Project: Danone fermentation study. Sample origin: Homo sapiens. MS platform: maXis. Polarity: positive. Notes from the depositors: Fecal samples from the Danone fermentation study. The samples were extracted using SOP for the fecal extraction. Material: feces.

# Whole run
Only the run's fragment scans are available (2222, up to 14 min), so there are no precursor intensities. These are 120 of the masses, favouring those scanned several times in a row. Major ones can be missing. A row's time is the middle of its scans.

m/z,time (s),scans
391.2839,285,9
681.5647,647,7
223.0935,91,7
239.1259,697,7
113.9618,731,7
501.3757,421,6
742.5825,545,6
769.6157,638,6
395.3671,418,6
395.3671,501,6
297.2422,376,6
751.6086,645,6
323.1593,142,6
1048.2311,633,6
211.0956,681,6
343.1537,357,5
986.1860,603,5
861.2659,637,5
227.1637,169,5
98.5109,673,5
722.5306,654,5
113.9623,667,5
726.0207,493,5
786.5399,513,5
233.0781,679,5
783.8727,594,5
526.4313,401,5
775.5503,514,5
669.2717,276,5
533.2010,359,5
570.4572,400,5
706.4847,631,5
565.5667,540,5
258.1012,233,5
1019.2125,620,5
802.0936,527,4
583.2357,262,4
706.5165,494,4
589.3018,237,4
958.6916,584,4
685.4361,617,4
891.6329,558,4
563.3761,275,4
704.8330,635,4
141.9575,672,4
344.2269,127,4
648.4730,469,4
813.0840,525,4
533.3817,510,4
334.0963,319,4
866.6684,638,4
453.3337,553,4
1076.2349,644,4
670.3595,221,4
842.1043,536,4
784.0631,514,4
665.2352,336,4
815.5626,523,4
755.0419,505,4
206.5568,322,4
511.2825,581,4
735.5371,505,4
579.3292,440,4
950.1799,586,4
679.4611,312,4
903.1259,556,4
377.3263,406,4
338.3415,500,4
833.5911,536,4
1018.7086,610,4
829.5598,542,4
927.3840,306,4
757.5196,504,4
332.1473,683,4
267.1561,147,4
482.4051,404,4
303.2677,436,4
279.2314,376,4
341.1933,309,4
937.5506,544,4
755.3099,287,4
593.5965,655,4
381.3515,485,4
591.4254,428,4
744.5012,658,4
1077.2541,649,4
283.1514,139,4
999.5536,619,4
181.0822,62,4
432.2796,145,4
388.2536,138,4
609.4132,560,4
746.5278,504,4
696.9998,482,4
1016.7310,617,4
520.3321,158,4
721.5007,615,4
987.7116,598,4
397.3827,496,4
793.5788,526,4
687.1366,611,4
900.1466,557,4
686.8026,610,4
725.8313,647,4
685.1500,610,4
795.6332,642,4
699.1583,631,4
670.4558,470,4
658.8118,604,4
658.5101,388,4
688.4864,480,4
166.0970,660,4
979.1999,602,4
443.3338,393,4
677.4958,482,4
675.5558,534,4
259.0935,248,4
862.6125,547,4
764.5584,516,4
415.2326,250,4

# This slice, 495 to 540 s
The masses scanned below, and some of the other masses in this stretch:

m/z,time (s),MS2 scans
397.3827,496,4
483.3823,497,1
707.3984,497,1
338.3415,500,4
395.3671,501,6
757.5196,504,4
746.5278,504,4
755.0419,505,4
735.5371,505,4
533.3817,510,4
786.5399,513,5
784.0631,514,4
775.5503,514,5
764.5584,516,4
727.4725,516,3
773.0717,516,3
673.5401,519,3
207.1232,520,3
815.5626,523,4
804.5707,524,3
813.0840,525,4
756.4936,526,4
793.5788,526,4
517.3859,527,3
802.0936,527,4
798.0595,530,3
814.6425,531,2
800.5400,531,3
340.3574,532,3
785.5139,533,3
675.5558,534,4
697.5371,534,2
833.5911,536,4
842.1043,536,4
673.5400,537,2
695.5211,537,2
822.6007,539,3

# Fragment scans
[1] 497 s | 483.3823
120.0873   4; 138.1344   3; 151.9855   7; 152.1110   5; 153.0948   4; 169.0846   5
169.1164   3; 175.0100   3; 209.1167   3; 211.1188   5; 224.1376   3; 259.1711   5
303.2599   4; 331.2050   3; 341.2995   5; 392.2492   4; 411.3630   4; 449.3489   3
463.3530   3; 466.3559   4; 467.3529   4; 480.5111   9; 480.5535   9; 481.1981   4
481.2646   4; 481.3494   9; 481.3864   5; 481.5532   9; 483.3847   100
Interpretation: Tentative composition C32H51O3+. A better scan would help confirm this.

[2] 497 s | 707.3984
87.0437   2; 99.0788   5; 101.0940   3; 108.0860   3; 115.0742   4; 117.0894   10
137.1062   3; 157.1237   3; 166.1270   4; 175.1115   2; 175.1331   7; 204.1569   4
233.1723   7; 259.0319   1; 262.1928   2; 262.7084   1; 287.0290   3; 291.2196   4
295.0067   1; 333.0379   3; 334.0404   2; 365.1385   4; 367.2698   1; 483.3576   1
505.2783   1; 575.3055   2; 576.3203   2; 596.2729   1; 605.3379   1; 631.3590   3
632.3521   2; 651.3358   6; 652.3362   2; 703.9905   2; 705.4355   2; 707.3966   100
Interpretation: Mass differences fit C4H8 to 651.3358. By mass alone: 87.0437 C4H7O2+. No formula scored well. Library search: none.

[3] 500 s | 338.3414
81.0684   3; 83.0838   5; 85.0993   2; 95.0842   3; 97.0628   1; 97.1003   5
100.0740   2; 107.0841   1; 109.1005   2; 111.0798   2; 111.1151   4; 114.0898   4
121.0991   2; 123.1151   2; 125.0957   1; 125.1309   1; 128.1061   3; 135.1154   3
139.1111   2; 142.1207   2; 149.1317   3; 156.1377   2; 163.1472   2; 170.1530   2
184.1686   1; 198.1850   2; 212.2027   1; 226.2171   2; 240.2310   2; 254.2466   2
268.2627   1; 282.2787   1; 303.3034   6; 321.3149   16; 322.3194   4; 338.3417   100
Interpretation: Tentatively the lipid FA 22:1 amide (C22H43NO, [M+H]+). Estimated probability 0.51.
Assigned peaks:
338.3417 C22H44NO+ (precursor)
321.3149 C22H41O+ (loss of NH3)
303.3034 C22H39+ (loss of H2O + NH3)
282.2787 C18H36NO+ (loss of C4H8)
268.2627 C17H34NO+ (loss of C5H10)
254.2466 C16H32NO+ (loss of C6H12)
240.2310 C15H30NO+ (loss of C7H14)
226.2171 C14H28NO+
198.1850 C12H24NO+
184.1686 C11H22NO+
170.1530 C10H20NO+
163.1472 C12H19+
156.1377 C9H18NO+
149.1317 C11H17+
139.1111 C9H15O+
128.1061 C7H14NO+
125.0957 C8H13O+
111.0798 C7H11O+
109.1005 C8H13+
97.1003 C7H13+

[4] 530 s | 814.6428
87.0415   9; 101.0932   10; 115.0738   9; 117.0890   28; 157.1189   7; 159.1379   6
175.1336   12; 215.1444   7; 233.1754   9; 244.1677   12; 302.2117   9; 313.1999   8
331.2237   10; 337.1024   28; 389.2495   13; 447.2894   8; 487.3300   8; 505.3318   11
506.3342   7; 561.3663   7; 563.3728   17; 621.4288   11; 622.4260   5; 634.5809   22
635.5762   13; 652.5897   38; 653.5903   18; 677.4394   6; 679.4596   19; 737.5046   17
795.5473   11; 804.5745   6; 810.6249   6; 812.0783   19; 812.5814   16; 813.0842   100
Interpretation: Tentative composition C46H88NO10+. A better scan would help confirm this.

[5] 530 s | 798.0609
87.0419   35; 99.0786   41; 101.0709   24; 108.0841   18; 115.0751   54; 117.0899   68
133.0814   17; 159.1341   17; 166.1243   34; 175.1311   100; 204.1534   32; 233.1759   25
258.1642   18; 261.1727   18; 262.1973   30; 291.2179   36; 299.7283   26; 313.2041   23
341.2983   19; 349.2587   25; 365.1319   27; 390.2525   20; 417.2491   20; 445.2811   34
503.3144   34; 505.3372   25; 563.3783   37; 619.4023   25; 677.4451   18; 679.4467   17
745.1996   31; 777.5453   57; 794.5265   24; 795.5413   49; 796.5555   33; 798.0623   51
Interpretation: By mass alone: 115.0751 C6H11O2+, 101.0709 C4H9N2O+. No formula scored well. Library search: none.

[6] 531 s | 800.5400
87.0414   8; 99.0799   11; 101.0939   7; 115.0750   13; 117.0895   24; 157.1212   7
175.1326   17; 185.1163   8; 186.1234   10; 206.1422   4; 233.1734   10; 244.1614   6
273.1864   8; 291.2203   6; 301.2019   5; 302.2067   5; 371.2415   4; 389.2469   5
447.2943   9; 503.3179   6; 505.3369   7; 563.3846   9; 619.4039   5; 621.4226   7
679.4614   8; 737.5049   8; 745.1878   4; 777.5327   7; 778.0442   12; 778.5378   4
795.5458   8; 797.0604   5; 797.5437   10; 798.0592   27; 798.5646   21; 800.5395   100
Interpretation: Tentative composition C43H79NO10P+. A better scan would help confirm this.

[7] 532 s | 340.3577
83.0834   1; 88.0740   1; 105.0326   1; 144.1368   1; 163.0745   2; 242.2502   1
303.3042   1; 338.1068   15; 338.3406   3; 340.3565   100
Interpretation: Tentative composition C22H46NO+.

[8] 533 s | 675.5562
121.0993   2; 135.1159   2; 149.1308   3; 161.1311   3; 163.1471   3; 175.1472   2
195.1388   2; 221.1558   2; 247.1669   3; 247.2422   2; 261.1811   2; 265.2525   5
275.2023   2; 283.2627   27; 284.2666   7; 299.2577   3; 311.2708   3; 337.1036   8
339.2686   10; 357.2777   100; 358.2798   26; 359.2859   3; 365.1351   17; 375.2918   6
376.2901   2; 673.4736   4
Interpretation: Tentative composition C42H75O6+. Estimated probability 0.68.
Assigned peaks:
357.2777 C24H37O2+
339.2686 C24H35O+
283.2627 C18H35O2+
265.2525 C18H33O+
Structure candidates for C42H74O6 [M+H]+, most likely first:
CCCCCCC(O)CCCCCCCCCCC(=O)OC1CCC2(C)C(CCC3C2CC(O)C2(C)C(C(C)CCC(=O)O)CCC32)C1 (in silico), p=7%
CCCCCCC(O)CCCCCCCCCCC(=O)OC1CCC2(C)C(C1)CC(O)C1C2CCC2(C)C(C(C)CCC(=O)O)CCC12 (in silico), p=4%
something else, p=89%

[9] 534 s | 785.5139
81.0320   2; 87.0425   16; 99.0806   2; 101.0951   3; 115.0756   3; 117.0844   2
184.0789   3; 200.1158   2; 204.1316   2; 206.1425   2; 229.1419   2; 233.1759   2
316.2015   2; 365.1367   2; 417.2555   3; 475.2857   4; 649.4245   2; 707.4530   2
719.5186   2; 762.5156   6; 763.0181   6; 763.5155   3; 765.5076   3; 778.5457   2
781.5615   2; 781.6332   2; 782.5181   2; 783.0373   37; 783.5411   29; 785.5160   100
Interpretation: By mass alone: 115.0756 C6H11O2+, 99.0806 C6H11O+. No formula scored well. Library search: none.

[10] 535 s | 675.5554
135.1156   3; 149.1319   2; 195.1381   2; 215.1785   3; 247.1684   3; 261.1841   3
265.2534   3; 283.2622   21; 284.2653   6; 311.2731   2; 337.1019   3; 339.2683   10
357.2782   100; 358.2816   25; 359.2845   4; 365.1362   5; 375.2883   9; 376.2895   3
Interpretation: Ion C42H75O6+, likely [M+H]+ of C42H74O6; structure open. Estimated probability 0.89. Likely class: Steroids and steroid derivatives.
Assigned peaks:
375.2883 C24H39O3+
357.2782 C24H37O2+
339.2683 C24H35O+
283.2622 C18H35O2+
Structure candidates for C42H74O6 [M+H]+, most likely first:
CCCCCCC(O)CCCCCCCCCCC(=O)OC1CCC2(C)C(CCC3C2CC(O)C2(C)C(C(C)CCC(=O)O)CCC32)C1 (in silico), p=8%
CCCCCCC(O)CCCCCCCCCCC(=O)OC1CCC2(C)C(C1)CC(O)C1C2CCC2(C)C(C(C)CCC(=O)O)CCC12 (in silico), p=6%
something else, p=86%

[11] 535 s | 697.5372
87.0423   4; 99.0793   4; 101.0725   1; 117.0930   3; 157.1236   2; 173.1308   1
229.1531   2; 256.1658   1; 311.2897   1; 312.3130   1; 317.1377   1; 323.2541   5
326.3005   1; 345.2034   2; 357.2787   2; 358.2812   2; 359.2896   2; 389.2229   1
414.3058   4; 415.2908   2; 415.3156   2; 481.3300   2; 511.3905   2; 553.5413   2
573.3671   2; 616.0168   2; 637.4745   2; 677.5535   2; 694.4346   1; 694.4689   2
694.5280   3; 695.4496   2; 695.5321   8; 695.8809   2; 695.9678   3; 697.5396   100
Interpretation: Appears at about the same time as scan 10, and together they fit one molecule, C42H74O6, as [M+H]+ there and [M+Na]+ here. The ion is then C42H74NaO6+.

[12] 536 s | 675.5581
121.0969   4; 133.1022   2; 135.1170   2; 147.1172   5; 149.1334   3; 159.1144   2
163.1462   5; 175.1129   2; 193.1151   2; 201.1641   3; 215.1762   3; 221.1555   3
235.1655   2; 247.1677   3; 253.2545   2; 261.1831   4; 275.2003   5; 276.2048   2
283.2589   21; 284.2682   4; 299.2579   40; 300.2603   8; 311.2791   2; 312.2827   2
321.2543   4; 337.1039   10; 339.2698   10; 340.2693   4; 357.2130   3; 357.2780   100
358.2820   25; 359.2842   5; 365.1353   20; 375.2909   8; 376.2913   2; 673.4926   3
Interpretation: Ion C42H75O6+, likely [M+H]+ of C42H74O6; structure open. Estimated probability 0.83. Likely class: Steroids and steroid derivatives. A better scan would help confirm this.
Assigned peaks:
357.2780 C24H37O2+
299.2579 C18H35O3+
275.2003 C18H27O2+
147.1172 C11H15+
Structure candidates for C42H74O6 [M+H]+, most likely first:
CCCCCCC(O)CCCCCCCCCCC(=O)OC1CCC2(C)C(CCC3C2CC(O)C2(C)C(C(C)CCC(=O)O)CCC32)C1 (in silico), p=7%
CCCCCCC(O)CCCCCCCCCCC(=O)OC1CCC2(C)C(C1)CC(O)C1C2CCC2(C)C(C(C)CCC(=O)O)CCC12 (in silico), p=5%
something else, p=88%

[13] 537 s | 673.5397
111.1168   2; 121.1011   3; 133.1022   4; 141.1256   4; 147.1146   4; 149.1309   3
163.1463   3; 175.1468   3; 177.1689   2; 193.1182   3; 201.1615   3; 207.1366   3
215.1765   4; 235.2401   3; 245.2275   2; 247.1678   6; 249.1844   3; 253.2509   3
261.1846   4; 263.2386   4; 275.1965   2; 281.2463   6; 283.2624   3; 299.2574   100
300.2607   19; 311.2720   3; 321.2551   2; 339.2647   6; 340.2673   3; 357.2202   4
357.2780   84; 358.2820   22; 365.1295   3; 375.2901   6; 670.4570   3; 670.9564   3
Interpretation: Tentatively CCCCCCCCC=CCCCCCCCC(=O)OC1CCC2(C)C(C1)CC(O)C1C2CC(O)C2(C)C(C(C)CCC(=O)O)CCC12 or a related isomer (C42H72O6, [M+H]+). Estimated probability 0.58.
Assigned peaks:
375.2901 C24H39O3+
357.2780 C24H37O2+
299.2574 C18H35O3+
281.2463 C18H33O2+
261.1846 C17H25O2+
247.1678 C16H23O2+

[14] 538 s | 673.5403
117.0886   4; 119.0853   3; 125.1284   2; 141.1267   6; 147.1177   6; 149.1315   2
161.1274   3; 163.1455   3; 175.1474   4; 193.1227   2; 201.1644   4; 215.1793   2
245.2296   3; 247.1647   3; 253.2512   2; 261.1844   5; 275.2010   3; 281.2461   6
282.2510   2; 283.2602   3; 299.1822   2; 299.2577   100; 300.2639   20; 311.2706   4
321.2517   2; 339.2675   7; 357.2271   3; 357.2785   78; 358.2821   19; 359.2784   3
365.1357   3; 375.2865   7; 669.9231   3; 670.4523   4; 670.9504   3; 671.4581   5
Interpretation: Tentatively CCCCCCCCC=CCCCCCCCC(=O)OC1CCC2(C)C(C1)CC(O)C1C2CC(O)C2(C)C(C(C)CCC(=O)O)CCC12 or a related isomer (C42H72O6, [M+H]+). Estimated probability 0.58.
Assigned peaks:
357.2785 C24H37O2+
339.2675 C24H35O+
299.2577 C18H35O3+
281.2461 C18H33O2+
261.1844 C17H25O2+
175.1474 C13H19+
141.1267 C9H17O+

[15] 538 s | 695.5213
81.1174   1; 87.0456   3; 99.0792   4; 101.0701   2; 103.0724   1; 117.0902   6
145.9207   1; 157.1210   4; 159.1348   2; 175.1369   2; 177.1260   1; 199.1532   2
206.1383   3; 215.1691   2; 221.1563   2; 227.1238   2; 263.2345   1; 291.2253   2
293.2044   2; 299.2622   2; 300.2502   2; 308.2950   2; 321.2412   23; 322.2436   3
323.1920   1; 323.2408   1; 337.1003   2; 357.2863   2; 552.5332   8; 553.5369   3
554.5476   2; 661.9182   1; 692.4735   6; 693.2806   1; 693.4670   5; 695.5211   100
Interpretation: Appears at about the same time as scan 13, and together they fit one molecule, C42H72O6, as [M+H]+ there and [M+Na]+ here. So this ion is probably C42H72NaO6+.

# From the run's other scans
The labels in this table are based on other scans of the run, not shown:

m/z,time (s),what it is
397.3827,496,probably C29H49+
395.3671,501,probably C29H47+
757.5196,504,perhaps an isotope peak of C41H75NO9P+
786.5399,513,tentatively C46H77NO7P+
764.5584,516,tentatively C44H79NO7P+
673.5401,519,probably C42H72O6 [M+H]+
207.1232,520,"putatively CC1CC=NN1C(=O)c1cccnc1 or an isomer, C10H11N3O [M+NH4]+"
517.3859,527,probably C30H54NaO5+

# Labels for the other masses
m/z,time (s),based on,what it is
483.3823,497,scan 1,tentatively C32H51O3+
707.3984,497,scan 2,no label
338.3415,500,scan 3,"tentatively FA 22:1 amide, C22H43NO [M+H]+, usually a lab contaminant"
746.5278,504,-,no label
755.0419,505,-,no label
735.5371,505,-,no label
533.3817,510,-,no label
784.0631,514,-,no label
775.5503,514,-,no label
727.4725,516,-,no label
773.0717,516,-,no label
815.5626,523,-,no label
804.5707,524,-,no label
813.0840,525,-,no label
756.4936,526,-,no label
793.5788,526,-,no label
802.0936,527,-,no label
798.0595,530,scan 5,no label
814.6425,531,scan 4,tentatively C46H88NO10+
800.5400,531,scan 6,tentatively C43H79NO10P+
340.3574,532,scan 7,tentatively C22H46NO+
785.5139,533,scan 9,no label
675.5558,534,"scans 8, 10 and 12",probably C42H74O6 [M+H]+
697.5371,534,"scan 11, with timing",probably [M+Na]+ of the molecule that gives 675.5558 (C42H74O6)
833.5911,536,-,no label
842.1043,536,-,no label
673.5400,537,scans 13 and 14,"tentatively CCCCCCCCC=CCCCCCCCC(=O)OC1CCC2(C)C(C1)CC(O)C1C2CC(O)C2(C)C(C(C)CCC(=O)O)CCC12 or an isomer, C42H72O6 [M+H]+"
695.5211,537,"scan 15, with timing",probably [M+Na]+ of the molecule that gives 673.5400 (C42H72O6)
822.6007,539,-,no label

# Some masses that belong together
- At 534 s, 2 masses probably come from one molecule, C42H74O6: 675.5558 [M+H]+ and 697.5371 [M+Na]+.
- At 537 s, 2 masses probably come from one molecule, tentatively CCCCCCCCC=CCCCCCCCC(=O)OC1CCC2(C)C(C1)CC(O)C1C2CC(O)C2(C)C(C(C)CCC(=O)O)CCC12 or an isomer (C42H72O6): 673.5400 [M+H]+ and 695.5211 [M+Na]+.